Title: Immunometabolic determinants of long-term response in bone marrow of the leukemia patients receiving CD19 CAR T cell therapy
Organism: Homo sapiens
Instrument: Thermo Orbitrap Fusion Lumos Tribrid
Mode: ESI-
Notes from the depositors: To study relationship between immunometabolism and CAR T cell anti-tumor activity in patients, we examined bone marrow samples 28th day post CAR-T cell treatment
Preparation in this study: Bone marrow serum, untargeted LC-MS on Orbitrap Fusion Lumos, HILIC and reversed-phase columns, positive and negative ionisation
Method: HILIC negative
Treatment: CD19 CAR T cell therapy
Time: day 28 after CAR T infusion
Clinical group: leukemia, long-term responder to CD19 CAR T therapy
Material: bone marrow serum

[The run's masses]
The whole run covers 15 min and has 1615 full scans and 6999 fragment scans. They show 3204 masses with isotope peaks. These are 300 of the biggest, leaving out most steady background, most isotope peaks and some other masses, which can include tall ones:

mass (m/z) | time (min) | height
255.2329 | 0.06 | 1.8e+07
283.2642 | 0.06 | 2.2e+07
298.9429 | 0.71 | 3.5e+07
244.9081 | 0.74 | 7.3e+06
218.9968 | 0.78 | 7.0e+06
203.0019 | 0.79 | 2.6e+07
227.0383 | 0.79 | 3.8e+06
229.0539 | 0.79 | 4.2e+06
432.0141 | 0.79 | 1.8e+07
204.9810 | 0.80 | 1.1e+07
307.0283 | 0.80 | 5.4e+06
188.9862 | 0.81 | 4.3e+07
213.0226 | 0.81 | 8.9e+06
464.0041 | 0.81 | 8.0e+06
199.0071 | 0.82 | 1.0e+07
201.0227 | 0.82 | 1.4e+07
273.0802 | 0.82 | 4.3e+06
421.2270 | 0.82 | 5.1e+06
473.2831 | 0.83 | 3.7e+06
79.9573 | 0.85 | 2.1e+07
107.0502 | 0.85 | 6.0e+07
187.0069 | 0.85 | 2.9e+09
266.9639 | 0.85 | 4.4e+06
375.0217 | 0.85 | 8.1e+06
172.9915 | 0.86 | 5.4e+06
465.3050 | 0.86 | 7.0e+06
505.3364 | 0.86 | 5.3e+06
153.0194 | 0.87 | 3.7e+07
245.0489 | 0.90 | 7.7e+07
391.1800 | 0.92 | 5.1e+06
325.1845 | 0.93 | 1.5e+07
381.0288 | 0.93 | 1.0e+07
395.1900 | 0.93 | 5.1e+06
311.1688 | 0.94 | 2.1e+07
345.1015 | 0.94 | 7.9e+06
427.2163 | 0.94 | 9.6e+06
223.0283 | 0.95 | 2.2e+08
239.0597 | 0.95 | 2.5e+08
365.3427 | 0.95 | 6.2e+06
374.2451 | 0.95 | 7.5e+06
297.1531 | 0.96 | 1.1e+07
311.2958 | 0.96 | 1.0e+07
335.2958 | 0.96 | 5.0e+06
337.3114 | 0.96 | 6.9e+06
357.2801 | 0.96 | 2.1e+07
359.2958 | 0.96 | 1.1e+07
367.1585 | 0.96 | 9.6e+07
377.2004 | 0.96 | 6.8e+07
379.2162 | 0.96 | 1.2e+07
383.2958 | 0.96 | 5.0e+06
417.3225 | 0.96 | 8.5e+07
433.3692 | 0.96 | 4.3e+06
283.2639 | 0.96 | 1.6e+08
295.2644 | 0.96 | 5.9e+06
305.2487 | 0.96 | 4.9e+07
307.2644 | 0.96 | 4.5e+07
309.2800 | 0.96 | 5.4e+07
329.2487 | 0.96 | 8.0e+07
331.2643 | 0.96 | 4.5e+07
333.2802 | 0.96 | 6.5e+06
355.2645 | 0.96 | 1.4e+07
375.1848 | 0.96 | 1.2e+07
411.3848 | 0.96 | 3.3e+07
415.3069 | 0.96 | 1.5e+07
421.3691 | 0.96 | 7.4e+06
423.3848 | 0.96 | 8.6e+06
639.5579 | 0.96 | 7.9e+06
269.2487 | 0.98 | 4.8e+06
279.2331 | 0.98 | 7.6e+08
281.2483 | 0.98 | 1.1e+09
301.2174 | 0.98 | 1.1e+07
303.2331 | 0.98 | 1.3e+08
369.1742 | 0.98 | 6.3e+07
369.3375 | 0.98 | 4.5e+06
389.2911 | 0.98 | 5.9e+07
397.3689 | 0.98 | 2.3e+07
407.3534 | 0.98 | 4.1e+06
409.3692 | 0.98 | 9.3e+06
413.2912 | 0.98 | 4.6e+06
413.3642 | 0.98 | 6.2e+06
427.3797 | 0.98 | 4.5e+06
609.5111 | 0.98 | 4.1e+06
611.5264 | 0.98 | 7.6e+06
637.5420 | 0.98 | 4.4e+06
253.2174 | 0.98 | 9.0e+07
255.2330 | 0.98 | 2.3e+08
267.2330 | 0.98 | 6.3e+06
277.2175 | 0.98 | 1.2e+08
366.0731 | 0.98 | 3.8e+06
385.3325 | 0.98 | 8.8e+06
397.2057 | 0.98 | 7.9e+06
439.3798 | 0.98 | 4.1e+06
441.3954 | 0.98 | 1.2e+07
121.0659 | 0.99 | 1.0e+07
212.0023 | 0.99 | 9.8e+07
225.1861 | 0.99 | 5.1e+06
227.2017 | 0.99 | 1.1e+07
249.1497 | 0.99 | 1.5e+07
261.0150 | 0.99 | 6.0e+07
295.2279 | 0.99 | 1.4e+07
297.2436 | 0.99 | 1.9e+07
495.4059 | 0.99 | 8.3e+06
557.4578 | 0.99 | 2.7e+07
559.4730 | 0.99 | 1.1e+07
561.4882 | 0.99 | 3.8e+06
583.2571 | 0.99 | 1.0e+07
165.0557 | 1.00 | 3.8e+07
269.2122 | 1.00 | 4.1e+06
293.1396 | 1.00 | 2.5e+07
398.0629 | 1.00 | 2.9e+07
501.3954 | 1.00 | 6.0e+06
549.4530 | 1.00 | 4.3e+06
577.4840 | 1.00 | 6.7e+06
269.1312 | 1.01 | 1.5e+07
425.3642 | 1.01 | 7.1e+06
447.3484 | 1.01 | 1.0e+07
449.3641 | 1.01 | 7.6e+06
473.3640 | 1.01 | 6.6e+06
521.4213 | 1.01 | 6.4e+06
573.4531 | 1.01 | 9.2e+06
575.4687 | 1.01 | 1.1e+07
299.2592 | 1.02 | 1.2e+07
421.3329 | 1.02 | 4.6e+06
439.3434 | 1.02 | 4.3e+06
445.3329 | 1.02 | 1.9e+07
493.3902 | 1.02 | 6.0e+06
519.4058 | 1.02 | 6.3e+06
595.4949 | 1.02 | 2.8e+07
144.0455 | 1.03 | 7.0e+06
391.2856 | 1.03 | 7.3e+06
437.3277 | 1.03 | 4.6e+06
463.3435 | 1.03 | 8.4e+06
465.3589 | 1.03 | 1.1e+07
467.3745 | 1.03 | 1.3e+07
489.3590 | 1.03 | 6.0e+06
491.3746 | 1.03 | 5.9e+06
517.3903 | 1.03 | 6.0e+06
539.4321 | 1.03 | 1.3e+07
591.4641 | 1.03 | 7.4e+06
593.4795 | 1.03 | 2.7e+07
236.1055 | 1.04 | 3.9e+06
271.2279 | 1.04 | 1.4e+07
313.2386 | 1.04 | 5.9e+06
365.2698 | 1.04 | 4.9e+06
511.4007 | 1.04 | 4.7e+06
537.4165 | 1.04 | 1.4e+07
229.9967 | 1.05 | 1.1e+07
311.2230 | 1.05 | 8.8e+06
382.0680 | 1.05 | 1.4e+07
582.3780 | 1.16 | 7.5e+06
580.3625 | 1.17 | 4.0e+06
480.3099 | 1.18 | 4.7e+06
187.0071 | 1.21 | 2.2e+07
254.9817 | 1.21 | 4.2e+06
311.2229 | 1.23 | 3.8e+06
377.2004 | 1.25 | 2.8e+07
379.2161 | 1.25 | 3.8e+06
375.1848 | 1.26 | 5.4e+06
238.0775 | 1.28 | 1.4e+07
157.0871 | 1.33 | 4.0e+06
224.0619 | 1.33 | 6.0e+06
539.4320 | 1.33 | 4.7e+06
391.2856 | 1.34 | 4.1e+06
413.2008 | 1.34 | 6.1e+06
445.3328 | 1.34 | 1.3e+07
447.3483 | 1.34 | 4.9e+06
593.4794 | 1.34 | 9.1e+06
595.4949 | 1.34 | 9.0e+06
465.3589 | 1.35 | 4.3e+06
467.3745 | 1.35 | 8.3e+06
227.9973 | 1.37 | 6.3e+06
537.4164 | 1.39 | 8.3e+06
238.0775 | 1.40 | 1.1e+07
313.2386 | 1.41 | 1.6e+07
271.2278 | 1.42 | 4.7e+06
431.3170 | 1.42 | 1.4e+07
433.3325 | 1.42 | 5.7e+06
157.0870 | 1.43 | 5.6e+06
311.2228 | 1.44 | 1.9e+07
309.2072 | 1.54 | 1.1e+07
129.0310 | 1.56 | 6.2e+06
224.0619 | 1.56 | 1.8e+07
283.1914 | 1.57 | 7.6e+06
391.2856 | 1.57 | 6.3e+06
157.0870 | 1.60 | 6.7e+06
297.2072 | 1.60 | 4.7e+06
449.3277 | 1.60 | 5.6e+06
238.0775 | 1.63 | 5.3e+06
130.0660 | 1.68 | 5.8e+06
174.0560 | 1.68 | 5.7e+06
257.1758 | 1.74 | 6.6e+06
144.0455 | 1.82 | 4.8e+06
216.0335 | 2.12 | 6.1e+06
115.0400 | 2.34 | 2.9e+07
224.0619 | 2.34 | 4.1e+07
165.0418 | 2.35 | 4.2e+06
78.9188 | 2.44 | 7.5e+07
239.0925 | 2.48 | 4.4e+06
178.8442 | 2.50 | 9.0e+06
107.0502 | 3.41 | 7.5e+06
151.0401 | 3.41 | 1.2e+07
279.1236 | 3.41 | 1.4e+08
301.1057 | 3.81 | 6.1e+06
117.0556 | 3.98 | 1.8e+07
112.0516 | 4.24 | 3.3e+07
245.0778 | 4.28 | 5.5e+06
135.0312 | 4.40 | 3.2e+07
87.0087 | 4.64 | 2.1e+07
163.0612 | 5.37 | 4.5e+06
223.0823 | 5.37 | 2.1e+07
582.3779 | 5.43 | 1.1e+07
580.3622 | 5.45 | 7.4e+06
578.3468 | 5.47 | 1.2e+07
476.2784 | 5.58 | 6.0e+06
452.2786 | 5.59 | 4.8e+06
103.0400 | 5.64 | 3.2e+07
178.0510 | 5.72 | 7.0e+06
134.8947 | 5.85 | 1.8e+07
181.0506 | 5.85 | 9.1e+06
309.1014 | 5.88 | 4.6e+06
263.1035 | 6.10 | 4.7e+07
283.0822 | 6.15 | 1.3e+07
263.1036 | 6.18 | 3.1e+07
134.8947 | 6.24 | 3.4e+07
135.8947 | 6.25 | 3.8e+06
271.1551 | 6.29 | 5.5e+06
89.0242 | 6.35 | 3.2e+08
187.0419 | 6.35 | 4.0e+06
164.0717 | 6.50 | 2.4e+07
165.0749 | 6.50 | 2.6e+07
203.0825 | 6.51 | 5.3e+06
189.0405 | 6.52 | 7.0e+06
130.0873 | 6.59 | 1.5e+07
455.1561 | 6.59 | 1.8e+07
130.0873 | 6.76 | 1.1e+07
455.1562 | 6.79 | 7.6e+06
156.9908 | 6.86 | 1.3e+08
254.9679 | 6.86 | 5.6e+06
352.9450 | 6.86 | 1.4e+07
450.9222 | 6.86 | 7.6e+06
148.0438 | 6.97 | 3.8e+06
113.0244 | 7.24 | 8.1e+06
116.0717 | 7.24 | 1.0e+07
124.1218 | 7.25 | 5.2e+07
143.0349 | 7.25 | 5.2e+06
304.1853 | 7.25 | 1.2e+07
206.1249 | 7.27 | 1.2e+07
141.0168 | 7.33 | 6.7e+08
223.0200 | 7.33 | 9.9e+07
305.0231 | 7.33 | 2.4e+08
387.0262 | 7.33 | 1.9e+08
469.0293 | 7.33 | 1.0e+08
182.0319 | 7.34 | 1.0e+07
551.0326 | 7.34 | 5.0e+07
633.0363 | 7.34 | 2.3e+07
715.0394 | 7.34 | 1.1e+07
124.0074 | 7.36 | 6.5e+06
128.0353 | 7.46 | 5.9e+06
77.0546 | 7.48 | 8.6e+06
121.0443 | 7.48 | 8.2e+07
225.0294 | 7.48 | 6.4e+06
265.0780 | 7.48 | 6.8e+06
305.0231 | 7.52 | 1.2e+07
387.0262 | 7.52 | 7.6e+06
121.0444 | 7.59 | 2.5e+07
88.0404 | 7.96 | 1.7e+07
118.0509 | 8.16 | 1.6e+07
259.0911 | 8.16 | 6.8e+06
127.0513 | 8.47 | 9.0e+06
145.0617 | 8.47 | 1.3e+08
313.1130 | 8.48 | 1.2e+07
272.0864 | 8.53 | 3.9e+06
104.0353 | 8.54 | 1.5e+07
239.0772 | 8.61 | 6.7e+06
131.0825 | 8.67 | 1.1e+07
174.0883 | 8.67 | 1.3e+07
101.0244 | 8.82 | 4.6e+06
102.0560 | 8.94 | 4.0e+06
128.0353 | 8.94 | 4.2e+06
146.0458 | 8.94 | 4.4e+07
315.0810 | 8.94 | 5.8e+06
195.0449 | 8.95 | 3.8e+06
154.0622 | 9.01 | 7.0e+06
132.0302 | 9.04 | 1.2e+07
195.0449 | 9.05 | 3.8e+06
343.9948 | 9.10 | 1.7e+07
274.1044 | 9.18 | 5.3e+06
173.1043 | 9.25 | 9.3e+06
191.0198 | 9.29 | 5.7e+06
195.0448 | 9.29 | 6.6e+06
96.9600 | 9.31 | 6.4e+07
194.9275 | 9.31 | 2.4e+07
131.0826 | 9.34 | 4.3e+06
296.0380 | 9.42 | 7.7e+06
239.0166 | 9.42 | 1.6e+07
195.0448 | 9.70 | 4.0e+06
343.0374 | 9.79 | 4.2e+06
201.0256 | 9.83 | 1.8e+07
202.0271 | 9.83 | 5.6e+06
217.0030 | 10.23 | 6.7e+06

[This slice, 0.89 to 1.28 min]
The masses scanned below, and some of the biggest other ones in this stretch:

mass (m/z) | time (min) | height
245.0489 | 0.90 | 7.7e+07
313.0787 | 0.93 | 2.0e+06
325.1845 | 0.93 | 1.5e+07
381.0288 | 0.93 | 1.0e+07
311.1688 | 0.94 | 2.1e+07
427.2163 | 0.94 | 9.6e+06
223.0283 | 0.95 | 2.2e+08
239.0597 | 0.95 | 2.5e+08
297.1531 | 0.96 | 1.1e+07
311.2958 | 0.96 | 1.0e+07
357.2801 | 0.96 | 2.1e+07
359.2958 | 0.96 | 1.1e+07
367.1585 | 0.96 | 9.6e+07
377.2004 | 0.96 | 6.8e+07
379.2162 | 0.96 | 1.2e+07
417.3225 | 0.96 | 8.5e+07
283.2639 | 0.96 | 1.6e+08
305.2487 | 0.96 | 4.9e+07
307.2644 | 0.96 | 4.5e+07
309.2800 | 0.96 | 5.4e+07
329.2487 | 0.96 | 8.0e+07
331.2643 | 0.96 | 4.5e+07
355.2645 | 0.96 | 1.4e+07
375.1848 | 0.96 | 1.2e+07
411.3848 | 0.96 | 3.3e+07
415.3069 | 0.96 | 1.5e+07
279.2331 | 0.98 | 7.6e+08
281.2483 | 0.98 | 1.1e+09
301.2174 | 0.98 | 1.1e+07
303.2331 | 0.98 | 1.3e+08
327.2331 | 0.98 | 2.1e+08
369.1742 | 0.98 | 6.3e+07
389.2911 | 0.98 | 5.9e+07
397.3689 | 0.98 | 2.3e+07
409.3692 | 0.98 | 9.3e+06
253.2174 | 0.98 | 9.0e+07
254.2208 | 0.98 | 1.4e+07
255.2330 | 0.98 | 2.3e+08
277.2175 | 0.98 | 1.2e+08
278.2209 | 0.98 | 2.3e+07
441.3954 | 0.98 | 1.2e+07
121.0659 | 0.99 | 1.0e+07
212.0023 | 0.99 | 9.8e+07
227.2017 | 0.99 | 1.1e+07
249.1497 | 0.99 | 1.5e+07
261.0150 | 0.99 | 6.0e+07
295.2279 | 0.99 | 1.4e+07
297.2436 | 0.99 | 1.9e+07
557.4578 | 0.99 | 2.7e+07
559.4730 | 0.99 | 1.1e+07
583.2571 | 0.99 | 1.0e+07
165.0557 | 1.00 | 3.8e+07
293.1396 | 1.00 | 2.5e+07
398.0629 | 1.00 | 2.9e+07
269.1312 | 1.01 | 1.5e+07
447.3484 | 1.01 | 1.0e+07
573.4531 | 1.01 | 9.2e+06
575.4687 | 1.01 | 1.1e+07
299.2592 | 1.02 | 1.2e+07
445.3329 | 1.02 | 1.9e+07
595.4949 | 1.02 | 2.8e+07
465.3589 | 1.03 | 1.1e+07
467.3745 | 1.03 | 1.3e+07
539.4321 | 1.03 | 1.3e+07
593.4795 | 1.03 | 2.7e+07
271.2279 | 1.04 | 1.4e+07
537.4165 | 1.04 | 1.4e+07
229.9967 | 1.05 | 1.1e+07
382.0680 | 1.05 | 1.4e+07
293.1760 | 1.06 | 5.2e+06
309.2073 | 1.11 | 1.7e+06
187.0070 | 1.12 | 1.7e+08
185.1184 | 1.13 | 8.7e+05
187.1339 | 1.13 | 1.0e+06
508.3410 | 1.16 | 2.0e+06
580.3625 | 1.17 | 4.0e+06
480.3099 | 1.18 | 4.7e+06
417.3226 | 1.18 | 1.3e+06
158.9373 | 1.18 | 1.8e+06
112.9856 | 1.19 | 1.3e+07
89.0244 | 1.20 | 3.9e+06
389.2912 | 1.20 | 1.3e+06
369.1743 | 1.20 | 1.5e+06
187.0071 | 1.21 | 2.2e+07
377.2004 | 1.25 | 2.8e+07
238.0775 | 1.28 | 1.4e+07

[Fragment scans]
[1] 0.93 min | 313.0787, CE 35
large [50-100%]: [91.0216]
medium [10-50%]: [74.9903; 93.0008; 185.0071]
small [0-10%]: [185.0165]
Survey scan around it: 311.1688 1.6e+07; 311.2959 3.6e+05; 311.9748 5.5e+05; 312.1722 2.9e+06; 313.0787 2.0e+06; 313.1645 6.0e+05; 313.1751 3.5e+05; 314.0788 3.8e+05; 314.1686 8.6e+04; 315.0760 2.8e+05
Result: Candidate ion formulas, none certain: C11H21O6S2-, score 0.37.

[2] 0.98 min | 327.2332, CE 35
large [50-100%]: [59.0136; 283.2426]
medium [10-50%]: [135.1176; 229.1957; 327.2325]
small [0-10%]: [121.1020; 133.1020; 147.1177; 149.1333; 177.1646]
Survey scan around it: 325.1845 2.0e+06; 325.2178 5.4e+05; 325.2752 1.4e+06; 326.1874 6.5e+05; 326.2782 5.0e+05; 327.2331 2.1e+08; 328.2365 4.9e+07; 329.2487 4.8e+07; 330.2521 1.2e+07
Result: Tentatively the lipid FA 22:6 (C22H32O2, [M-H]-). Confidence 0.52.
Peaks: 59.0136 C2H3O2-; 121.1020 C9H13-; 133.1020 C10H13-; 135.1176 C10H15-; 147.1177 C11H15-; 149.1333 C11H17-; 177.1646 C13H21-; 229.1957 C17H25- (C5H6O2 lost); 283.2426 C21H31- (CO2 lost); 327.2325 precursor

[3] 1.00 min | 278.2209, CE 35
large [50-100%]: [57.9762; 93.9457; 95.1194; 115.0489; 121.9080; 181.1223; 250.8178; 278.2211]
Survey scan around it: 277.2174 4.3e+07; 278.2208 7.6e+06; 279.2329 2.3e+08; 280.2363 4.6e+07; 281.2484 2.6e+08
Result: Ion formula probably C18H29O2-. The selected precursor is its M+1 isotope peak.

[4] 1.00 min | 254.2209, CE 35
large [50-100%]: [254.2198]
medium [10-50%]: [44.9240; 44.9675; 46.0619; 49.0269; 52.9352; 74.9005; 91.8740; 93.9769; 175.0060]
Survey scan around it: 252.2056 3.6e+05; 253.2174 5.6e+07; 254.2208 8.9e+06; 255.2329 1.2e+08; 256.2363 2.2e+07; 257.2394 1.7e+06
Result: Ion formula probably C16H29O2-. The selected precursor is its M+1 isotope peak.

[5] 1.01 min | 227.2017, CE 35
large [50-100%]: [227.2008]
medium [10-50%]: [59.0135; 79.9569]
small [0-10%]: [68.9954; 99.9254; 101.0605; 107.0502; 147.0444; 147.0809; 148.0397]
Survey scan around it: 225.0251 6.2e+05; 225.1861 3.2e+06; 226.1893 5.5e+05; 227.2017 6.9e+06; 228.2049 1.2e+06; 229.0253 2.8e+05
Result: C14H27O2-; most likely C14H28O2 as [M-H]-. No structure assigned.

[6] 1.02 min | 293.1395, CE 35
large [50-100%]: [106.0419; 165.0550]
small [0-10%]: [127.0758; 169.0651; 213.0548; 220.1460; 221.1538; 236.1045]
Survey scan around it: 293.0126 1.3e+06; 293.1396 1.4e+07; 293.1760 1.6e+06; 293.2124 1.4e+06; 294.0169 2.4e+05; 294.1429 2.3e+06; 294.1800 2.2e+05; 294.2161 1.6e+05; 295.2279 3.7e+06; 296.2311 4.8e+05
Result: C16H21O5-; most likely C16H22O5 as [M-H]-. No structure assigned. Confidence 0.90. Class: Benzene and substituted derivatives.
Peaks: 106.0419 C7H6O-•; 165.0550 C9H9O3-; 213.0548 C13H9O3-

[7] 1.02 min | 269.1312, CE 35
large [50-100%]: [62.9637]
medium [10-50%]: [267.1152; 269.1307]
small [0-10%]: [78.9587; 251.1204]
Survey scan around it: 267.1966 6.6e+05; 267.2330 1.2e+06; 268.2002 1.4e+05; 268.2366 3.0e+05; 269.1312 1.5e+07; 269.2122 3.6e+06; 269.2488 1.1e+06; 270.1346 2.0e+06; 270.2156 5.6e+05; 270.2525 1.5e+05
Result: C14H22O3P-; most likely C14H23O3P as [M-H]-. No structure assigned. Confidence 0.92.
Ranked candidates for C14H23O3P [M-H]-: (2,4-ditert-butylphenyl) dihydrogen phosphite, CC(C)(C)c1ccc(OP(O)O)c(C(C)(C)C)c1, p=0.06; 8-phenyloctyl dihydrogen phosphite, OP(O)OCCCCCCCCc1ccccc1, p=0.05; other, p=0.89
Peaks: 78.9587 O3P-; 269.1307 precursor

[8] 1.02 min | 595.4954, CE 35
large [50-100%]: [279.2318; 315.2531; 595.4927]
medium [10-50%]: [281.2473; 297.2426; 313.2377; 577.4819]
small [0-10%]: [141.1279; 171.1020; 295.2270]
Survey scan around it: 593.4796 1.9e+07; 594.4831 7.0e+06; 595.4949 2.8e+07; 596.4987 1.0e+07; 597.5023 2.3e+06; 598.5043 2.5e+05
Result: Composition C36H67O6-; not identified further. Confidence 0.98. Class: Fatty Acyls.
Peaks: 141.1279 C9H17O-; 171.1020 C9H15O3-; 279.2318 C18H31O2-; 281.2473 C18H33O2-; 295.2270 C18H31O3-; 297.2426 C18H33O3-; 313.2377 C18H33O4-; 315.2531 C18H35O4-; 577.4819 C36H65O5- (H2O lost); 595.4927 precursor

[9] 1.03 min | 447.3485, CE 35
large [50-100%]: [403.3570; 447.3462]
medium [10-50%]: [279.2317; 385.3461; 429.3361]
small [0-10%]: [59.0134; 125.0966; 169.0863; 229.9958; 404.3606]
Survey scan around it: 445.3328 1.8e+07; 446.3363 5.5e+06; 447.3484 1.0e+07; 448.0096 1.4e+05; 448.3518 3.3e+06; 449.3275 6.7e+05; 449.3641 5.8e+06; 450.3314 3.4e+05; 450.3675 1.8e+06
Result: Composition C28H47O4-; not identified further. Confidence 1.00. Class: Fatty Acyls.
Peaks: 59.0134 C2H3O2-; 125.0966 C8H13O-; 169.0863 C9H13O3-; 279.2317 C18H31O2-; 385.3461 C27H45O- (CH2O3 lost); 403.3570 C27H47O2- (CO2 lost); 429.3361 C28H45O3- (H2O lost); 447.3462 precursor

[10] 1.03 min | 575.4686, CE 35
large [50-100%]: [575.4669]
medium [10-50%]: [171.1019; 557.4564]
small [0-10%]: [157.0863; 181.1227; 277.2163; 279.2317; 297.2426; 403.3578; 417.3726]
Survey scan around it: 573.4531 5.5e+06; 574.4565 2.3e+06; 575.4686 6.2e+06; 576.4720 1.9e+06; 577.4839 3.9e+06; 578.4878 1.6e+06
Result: C36H63O5-; most likely C36H64O5 as [M-H]-. No structure assigned. Confidence 0.95.
Peaks: 157.0863 C8H13O3-; 171.1019 C9H15O3-; 181.1227 C11H17O2-; 277.2163 C18H29O2-; 279.2317 C18H31O2-; 297.2426 C18H33O3-; 417.3726 C28H49O2-; 557.4564 C36H61O4- (H2O lost); 575.4669 precursor

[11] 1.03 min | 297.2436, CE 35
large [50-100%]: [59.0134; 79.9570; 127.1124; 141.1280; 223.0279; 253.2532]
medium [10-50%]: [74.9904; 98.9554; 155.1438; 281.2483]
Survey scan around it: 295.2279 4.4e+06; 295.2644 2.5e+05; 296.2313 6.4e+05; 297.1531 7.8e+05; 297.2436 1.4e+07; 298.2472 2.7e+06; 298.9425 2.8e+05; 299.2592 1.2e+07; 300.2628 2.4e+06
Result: Comes out with scan 10, which has this ion among its fragments, so it may be a piece formed before the scan. Going by this scan only: Composition C18H33O3-; not identified further. May be an in-source fragment. Confidence 0.91.
Peaks: 59.0134 C2H3O2-; 127.1124 C8H15O-; 141.1280 C9H17O-; 155.1438 C10H19O-; 253.2532 C17H33O- (CO2 lost)

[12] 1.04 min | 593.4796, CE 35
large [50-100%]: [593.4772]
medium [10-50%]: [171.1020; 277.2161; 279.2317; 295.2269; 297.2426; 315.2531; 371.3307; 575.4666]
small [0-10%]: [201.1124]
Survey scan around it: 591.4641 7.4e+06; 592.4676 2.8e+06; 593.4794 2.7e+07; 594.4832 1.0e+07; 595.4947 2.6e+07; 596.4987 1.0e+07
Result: C36H65O6-; most likely C36H66O6 as [M-H]-. No structure assigned. Confidence 0.93. Class: Fatty Acyls.
Peaks: 171.1020 C9H15O3-; 201.1124 C10H17O4-; 277.2161 C18H29O2-; 279.2317 C18H31O2-; 295.2269 C18H31O3-; 297.2426 C18H33O3-; 315.2531 C18H35O4-; 371.3307 C26H43O-; 575.4666 C36H63O5- (H2O lost); 593.4772 precursor

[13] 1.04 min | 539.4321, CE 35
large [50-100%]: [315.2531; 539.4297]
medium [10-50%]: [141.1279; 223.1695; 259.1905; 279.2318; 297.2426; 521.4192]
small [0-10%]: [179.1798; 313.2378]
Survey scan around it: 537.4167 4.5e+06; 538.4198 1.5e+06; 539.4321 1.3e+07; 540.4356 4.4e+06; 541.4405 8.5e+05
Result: C32H59O6-; most likely C32H60O6 as [M-H]-. No structure assigned. Confidence 0.98.
Peaks: 141.1279 C9H17O-; 179.1798 C13H23-; 223.1695 C14H23O2-; 259.1905 C14H27O4-; 279.2318 C18H31O2-; 297.2426 C18H33O3-; 313.2378 C18H33O4-; 315.2531 C18H35O4-; 521.4192 C32H57O5- (H2O lost); 539.4297 precursor

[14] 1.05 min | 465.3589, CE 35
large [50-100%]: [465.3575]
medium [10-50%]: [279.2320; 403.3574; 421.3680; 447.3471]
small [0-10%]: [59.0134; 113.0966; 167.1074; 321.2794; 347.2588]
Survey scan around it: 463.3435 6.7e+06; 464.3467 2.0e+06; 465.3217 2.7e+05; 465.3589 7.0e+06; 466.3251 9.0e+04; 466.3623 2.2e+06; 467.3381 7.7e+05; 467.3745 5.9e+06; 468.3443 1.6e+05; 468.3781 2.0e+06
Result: C28H49O5-; most likely C28H50O5 as [M-H]-. No structure assigned. Confidence 0.92.
Peaks: 59.0134 C2H3O2-; 113.0966 C7H13O-; 167.1074 C10H15O2-; 279.2320 C18H31O2-; 465.3575 precursor

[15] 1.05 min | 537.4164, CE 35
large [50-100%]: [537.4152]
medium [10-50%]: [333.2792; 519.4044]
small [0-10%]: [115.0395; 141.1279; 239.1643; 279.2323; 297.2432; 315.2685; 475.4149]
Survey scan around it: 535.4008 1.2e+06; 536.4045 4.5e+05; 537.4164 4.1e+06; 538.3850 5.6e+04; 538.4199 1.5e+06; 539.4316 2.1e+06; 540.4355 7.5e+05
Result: C32H57O6-; most likely C32H58O6 as [M-H]-. No structure assigned. Confidence 0.92. Class: Fatty Acyls.
Peaks: 115.0395 C5H7O3-; 141.1279 C9H17O-; 239.1643 C14H23O3-; 279.2323 C18H31O2-; 315.2685 C22H35O-; 333.2792 C22H37O2-; 519.4044 C32H55O5- (H2O lost); 537.4152 precursor

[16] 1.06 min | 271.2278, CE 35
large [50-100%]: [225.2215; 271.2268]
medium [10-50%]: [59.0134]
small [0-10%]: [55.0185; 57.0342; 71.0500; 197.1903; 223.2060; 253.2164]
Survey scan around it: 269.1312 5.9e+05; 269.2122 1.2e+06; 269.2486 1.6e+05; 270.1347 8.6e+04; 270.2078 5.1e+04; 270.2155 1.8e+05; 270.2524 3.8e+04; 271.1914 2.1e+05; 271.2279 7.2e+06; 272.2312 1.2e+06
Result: Composition C16H31O3-; not identified further. Confidence 1.00. Class: Fatty Acyls.
Peaks: 57.0342 C3H5O-; 59.0134 C2H3O2-; 197.1903 C13H25O- (C3H6O2 lost); 223.2060 C15H27O- (CH4O2 lost); 225.2215 C15H29O- (CH2O2 lost); 271.2268 precursor

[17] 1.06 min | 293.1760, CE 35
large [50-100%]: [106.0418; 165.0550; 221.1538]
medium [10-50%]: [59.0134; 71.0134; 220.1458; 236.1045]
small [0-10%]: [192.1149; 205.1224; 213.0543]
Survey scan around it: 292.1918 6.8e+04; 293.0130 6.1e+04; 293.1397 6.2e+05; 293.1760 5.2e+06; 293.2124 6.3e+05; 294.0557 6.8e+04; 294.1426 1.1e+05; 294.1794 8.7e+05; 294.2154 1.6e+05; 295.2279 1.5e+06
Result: Composition C17H25O4-; not identified further. Confidence 1.00.
Peaks: 59.0134 C2H3O2-; 71.0134 C3H3O2-; 106.0418 C7H6O-•; 165.0550 C9H9O3-; 205.1224 C13H17O2- (C4H8O2 lost); 220.1458 C14H20O2-•; 221.1538 C14H21O2- (C3H4O2 lost); 236.1045 C13H16O4-•

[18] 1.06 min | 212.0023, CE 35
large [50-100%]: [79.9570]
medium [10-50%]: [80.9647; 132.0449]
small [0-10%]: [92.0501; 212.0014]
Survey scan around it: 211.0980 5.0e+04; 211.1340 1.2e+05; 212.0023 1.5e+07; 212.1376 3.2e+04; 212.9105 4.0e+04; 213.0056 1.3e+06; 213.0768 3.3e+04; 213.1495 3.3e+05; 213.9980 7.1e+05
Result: C8H6NO4S-; most likely C8H7NO4S as [M-H]-. No structure assigned. Confidence 0.98. Class: Organic sulfuric acids and derivatives.
Peaks: 80.9647 HO3S-; 92.0501 C6H6N-; 132.0449 C8H6NO- (SO3 lost); 212.0014 precursor

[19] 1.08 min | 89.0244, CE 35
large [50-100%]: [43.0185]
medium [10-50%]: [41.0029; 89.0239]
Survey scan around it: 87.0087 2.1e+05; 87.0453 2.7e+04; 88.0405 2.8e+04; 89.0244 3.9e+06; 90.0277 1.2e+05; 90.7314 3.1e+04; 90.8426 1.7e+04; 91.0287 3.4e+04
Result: Composition C3H5O3-; not identified further. Confidence 1.00.
Peaks: 41.0029 C2HO- (CH4O2 lost); 43.0185 C2H3O- (CH2O2 lost); 89.0239 precursor

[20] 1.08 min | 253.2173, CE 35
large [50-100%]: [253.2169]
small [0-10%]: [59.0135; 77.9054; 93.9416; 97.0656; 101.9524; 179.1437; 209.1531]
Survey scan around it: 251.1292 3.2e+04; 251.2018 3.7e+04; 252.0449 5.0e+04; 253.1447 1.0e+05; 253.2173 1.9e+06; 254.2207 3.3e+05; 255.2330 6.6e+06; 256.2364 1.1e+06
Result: Composition C16H29O2-; not identified further. Confidence 0.97.
Peaks: 59.0135 C2H3O2-; 97.0656 C6H9O-; 179.1437 C12H19O- (C4H10O lost); 209.1531 C13H21O2- (C3H8 lost); 253.2169 precursor

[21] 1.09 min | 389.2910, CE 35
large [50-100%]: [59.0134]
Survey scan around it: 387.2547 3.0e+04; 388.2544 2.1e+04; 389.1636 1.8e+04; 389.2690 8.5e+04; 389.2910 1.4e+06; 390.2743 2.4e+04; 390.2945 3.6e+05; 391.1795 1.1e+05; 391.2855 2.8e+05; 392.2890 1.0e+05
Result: Composition C21H41O6-; not identified further. Confidence 0.93.
Peaks: 59.0134 C2H3O2-

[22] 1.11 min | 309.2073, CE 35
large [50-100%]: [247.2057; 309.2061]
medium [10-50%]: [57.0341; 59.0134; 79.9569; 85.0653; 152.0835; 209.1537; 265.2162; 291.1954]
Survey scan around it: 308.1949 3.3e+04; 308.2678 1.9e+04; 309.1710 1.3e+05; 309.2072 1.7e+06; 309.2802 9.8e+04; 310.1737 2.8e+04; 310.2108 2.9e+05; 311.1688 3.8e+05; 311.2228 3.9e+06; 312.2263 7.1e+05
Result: C18H29O4-; most likely C18H30O4 as [M-H]-. No structure assigned. Confidence 0.98.
Peaks: 57.0341 C3H5O-; 59.0134 C2H3O2-; 85.0653 C5H9O-; 152.0835 C9H12O2-•; 209.1537 C13H21O2-; 247.2057 C17H27O- (CH2O3 lost); 265.2162 C17H29O2- (CO2 lost); 291.1954 C18H27O3- (H2O lost); 309.2061 precursor

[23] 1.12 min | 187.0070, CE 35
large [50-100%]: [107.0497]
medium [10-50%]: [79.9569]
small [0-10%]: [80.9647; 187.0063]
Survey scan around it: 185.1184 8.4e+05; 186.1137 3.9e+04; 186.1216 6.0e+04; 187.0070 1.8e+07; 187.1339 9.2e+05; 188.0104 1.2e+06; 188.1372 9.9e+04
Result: C7H7O4S-; most likely C7H8O4S as [M-H]-. No structure assigned. Confidence 1.00. Class: Organic sulfuric acids and derivatives.
Ranked candidates for C7H8O4S [M-H]-: p-Cresol sulfate, Cc1ccc(OS(=O)(=O)O)cc1, p=0.47; o-cresol sulfate, Cc1ccccc1OS(=O)(=O)O, p=0.05; other, p=0.48
Peaks: 80.9647 HO3S-; 107.0497 C7H7O- (SO3 lost); 187.0063 precursor

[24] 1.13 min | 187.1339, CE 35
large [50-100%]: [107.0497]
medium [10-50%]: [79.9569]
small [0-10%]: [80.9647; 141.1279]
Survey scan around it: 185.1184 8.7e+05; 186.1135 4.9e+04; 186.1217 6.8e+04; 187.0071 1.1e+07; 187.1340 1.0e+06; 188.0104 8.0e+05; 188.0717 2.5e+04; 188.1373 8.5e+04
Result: Composition C10H19O3-; not identified further. Confidence 0.99.
Peaks: 107.0497 C7H7O-

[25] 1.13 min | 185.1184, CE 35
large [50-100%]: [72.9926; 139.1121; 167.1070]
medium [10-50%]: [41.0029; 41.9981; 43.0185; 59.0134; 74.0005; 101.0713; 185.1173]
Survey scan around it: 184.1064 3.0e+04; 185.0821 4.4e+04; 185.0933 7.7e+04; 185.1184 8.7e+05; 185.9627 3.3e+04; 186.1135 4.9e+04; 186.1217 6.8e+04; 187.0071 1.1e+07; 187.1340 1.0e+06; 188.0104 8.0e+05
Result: Composition C10H17O3-; not identified further. Confidence 1.00.
Peaks: 41.0029 C2HO-; 43.0185 C2H3O-; 59.0134 C2H3O2-; 72.9926 C2HO3-; 139.1121 C9H15O- (CH2O2 lost); 167.1070 C10H15O2- (H2O lost); 185.1173 precursor

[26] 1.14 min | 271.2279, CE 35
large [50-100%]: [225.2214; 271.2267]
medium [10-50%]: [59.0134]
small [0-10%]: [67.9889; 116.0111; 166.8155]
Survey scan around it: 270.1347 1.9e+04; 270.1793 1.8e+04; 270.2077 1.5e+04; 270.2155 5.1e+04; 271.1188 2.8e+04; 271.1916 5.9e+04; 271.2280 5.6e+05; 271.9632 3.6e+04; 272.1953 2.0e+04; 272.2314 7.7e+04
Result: Composition C16H31O3-; not identified further. Confidence 0.99. Class: Fatty Acyls.
Peaks: 59.0134 C2H3O2-; 225.2214 C15H29O- (CH2O2 lost); 271.2267 precursor

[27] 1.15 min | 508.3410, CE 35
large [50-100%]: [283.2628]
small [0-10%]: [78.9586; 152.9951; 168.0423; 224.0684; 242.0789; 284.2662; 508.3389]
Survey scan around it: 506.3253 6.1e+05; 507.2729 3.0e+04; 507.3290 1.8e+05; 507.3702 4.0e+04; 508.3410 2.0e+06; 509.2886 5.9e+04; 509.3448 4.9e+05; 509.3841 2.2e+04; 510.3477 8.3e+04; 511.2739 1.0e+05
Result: Composition C25H51NO7P-; not identified further. Confidence 1.00. Class: Glycerophospholipids.
Peaks: 78.9586 O3P-; 224.0684 C7H15NO5P-; 283.2628 C18H35O2-; 508.3389 precursor

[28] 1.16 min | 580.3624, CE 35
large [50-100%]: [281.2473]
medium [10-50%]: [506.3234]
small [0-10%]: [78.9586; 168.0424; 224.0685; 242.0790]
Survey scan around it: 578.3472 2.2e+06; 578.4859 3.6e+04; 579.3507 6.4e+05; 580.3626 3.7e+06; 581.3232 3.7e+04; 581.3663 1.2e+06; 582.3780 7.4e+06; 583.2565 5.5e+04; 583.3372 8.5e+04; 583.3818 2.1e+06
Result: Composition C28H55NO9P-; not identified further. Confidence 1.00. Class: Glycerophospholipids.
Peaks: 224.0685 C7H15NO5P-; 281.2473 C18H33O2-; 506.3234 C25H49NO7P- (C3H6O2 lost)

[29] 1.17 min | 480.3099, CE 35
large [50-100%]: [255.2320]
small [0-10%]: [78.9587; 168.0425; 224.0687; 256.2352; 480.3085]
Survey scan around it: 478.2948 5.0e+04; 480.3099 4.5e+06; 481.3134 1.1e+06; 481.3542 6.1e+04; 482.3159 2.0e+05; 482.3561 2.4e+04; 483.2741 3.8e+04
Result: C23H47NO7P-; most likely C23H48NO7P as [M-H]-. No structure assigned. Confidence 0.99.
Peaks: 78.9587 O3P-; 224.0687 C7H15NO5P-; 255.2320 C16H31O2-; 480.3085 precursor

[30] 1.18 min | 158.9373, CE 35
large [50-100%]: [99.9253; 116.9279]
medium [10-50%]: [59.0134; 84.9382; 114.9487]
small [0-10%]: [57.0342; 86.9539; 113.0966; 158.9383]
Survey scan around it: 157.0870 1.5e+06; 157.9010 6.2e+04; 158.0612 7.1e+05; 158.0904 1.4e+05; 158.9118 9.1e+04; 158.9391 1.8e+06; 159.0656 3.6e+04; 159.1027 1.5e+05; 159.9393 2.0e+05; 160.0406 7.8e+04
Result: Likely inorganic or metal-containing ion. Confidence 0.80.

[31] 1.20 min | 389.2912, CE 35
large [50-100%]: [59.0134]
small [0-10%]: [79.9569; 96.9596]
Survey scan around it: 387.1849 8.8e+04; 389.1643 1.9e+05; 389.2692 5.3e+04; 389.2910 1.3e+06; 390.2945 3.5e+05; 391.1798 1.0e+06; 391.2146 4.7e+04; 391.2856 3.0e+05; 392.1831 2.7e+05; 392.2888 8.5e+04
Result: Composition C21H41O6-; not identified further. Confidence 0.92.
Peaks: 59.0134 C2H3O2-

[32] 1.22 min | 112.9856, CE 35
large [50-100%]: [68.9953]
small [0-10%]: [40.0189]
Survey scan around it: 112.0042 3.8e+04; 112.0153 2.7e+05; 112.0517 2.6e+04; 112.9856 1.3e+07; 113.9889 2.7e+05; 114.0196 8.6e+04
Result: [M-H]- of C2HF3O2; a weak lead is Trifluoroacetic acid, O=C(O)C(F)(F)F or something close to it. Confidence 0.52. Class: Carboxylic acids and derivatives.
Ranked candidates for C2HF3O2 [M-H]-: Trifluoroacetic acid, O=C(O)C(F)(F)F, p=0.49; other, p=0.51
Peaks: 68.9953 CF3- (CO2 lost)

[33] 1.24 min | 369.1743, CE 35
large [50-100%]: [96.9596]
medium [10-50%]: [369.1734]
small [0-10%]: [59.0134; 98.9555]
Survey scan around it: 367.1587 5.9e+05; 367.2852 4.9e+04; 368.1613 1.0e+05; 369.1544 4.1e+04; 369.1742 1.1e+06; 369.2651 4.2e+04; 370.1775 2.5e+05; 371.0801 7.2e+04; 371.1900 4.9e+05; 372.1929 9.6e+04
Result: Tentatively epiandrosterone sulfate, CC12CCC3C(CCC4CC(OS(=O)(=O)O)CCC43C)C1CCC2=O (C19H30O5S, [M-H]-). Confidence 0.63. Class: Steroids and steroid derivatives.
Ranked candidates for C19H30O5S [M-H]-: epiandrosterone sulfate, CC12CCC3C(CCC4CC(OS(=O)(=O)O)CCC43C)C1CCC2=O, p=0.63; 4-androsten-3beta,17beta-diol 17-sulfate, CC12CCC(O)C=C1CCC1C2CCC2(C)C(OS(=O)(=O)O)CCC12, p=0.08; CC12CCCCC1=CCC1C2CCC2(C(O)OS(=O)(=O)O)CCCC12, p=0.07; other, p=0.22
Peaks: 96.9596 HO4S-; 369.1734 precursor

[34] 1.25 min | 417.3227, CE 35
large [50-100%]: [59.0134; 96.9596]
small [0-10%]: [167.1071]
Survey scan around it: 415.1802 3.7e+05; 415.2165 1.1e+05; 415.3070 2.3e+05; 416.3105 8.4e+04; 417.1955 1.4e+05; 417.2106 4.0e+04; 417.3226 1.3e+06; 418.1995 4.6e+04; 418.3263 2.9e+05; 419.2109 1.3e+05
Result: Ion formula probably C23H45O6-. Confidence 0.51.
Peaks: 59.0134 C2H3O2-

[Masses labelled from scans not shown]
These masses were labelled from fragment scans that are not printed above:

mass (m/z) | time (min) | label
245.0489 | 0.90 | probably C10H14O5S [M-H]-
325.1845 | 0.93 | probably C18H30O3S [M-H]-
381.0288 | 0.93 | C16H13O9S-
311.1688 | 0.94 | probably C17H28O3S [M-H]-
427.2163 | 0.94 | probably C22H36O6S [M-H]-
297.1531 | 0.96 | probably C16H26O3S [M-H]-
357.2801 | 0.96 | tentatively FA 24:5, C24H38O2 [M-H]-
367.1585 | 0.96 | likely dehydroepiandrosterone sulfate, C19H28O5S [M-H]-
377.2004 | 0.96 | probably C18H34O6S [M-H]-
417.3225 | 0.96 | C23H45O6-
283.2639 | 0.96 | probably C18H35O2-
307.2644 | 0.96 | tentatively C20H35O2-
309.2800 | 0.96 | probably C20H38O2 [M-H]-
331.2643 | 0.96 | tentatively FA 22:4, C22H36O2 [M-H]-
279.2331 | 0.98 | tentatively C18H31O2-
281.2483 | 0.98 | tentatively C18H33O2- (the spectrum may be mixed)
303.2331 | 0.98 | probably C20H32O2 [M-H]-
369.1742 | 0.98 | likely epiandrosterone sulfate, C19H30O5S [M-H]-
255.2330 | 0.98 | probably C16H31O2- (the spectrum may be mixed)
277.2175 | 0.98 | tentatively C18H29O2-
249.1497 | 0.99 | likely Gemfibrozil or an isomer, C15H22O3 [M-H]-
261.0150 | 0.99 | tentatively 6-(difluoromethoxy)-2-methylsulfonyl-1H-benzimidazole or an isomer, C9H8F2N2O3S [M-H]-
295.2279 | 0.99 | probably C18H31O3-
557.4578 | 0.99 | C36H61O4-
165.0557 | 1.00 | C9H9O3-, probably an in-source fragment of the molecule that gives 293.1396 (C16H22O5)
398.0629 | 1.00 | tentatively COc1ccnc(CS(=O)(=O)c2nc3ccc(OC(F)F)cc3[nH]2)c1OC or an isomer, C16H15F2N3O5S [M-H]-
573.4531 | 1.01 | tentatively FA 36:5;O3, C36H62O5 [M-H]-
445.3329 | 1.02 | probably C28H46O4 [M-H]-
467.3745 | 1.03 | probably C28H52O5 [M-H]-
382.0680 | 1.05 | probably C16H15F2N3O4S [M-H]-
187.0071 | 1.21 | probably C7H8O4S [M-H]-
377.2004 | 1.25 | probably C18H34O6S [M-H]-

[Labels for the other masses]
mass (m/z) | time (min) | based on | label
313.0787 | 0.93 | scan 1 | unlabelled
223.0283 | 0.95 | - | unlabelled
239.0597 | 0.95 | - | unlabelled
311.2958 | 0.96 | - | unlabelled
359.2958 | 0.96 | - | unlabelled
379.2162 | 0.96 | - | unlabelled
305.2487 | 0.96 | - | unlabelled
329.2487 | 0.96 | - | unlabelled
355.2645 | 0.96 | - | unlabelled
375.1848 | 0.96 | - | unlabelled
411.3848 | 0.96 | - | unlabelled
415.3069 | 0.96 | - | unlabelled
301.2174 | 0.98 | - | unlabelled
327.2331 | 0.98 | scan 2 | tentatively FA 22:6, C22H32O2 [M-H]-
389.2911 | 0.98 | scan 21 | C21H41O6-
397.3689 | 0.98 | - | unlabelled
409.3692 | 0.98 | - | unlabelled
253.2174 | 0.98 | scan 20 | C16H29O2-
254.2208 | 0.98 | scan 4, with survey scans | probably an isotope peak of 253.2174
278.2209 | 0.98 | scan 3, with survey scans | probably an isotope peak of 277.2175
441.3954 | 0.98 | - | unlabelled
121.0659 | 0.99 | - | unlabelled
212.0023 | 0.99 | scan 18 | probably C8H7NO4S [M-H]-
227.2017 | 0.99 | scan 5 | probably C14H28O2 [M-H]-
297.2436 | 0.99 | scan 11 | C18H33O3-
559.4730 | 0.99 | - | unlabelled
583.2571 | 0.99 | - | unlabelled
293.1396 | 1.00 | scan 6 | probably C16H22O5 [M-H]-
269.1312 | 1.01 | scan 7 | probably C14H23O3P [M-H]-
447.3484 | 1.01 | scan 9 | C28H47O4-
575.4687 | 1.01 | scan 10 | probably C36H64O5 [M-H]-
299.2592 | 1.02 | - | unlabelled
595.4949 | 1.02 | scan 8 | C36H67O6-
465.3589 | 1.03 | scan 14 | probably C28H50O5 [M-H]-
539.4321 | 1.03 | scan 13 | probably C32H60O6 [M-H]-
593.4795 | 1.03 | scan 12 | probably C36H66O6 [M-H]-
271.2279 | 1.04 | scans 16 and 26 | C16H31O3-
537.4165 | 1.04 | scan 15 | probably C32H58O6 [M-H]-
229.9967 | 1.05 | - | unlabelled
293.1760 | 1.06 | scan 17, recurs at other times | C17H25O4- (perhaps background, or a peak's tail)
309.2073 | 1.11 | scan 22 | probably C18H30O4 [M-H]-
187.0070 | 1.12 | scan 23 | probably C7H8O4S [M-H]-
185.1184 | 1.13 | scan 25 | C10H17O3-
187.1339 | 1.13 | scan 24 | C10H19O3-
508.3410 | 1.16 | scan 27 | C25H51NO7P-
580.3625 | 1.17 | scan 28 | C28H55NO9P-
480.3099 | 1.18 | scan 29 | probably C23H48NO7P [M-H]-
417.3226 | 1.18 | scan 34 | tentatively C23H45O6-
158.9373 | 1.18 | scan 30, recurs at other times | probably an inorganic or metal-containing ion (perhaps background, or a peak's tail)
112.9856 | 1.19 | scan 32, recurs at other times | tentatively Trifluoroacetic acid or an isomer, C2HF3O2 [M-H]-, usually a lab contaminant (perhaps background, or a peak's tail)
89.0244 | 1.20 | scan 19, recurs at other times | C3H5O3- (perhaps background, or a peak's tail)
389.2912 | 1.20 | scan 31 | C21H41O6-
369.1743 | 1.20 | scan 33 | tentatively epiandrosterone sulfate, C19H30O5S [M-H]-
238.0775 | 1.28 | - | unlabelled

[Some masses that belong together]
- At 1.00 min, 2 masses probably come from one molecule, C16H22O5: 293.1396 [M-H]- and 165.0557 fragment.